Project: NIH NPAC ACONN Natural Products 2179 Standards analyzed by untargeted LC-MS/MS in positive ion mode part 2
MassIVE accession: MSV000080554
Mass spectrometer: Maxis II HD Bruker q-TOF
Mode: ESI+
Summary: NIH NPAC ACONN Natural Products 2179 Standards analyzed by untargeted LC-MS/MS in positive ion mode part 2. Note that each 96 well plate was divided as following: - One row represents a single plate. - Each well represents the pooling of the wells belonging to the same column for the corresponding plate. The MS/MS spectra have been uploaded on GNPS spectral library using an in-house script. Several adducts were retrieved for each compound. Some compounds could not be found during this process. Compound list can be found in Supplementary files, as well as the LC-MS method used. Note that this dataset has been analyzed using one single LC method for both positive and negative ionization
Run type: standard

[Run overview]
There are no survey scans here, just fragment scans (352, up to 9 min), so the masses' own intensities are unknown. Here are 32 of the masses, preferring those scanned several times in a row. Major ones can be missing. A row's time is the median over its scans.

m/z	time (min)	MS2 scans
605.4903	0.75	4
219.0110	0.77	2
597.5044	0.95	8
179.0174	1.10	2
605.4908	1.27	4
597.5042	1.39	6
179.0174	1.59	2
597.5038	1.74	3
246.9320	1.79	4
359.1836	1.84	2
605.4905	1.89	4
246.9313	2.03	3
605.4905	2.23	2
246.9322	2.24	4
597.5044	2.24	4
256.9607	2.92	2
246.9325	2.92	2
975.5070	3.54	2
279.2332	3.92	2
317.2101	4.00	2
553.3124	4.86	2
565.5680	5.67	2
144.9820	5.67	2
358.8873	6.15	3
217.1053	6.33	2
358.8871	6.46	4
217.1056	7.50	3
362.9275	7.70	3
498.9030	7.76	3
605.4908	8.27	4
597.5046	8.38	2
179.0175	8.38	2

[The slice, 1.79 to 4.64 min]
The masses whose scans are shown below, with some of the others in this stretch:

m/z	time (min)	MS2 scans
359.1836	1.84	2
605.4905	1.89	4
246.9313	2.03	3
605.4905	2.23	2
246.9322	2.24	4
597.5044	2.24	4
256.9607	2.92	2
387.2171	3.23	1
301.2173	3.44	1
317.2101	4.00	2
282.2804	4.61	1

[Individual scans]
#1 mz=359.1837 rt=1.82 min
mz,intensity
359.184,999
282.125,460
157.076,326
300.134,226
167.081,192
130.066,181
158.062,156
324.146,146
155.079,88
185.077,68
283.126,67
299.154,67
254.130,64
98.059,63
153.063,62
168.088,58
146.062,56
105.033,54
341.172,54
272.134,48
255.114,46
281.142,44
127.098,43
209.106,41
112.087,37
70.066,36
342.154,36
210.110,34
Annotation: Likely formula C17H22N6O3 ([M+H]+, ion C17H23N6O3+). (p = 0.93).
Ranked candidates for C17H22N6O3 [M+H]+: NC(N)=NCCCC1NC(=O)C2CC3(O)c4ccccc4NC3N2C1=O: 49%; something else: 51%

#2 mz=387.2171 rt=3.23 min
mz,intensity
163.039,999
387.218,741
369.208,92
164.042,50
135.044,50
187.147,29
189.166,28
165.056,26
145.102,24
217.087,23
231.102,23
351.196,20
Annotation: The ion is C23H31O5+. (p = 0.99)

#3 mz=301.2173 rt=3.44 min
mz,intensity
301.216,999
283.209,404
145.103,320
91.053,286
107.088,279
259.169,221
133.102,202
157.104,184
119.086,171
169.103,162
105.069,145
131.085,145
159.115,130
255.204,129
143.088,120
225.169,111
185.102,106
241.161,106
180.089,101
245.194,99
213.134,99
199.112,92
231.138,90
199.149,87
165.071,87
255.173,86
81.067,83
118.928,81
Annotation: The ion is C20H29O2+. (p = 0.96)

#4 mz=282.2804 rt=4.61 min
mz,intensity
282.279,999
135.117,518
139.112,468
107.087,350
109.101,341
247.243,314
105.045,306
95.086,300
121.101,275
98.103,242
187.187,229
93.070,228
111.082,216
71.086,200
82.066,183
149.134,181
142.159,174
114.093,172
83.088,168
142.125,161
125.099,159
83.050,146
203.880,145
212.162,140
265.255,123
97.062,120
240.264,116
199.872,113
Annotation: The ion is C18H36NO+. (p = 0.91)

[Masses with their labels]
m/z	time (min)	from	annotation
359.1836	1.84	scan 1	probably C17H22N6O3 [M+H]+
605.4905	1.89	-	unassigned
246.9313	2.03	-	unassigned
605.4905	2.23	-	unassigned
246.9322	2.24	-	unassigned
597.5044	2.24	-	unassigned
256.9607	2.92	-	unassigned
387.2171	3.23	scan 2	C23H31O5+
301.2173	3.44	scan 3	C20H29O2+
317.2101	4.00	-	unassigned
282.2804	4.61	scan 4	C18H36NO+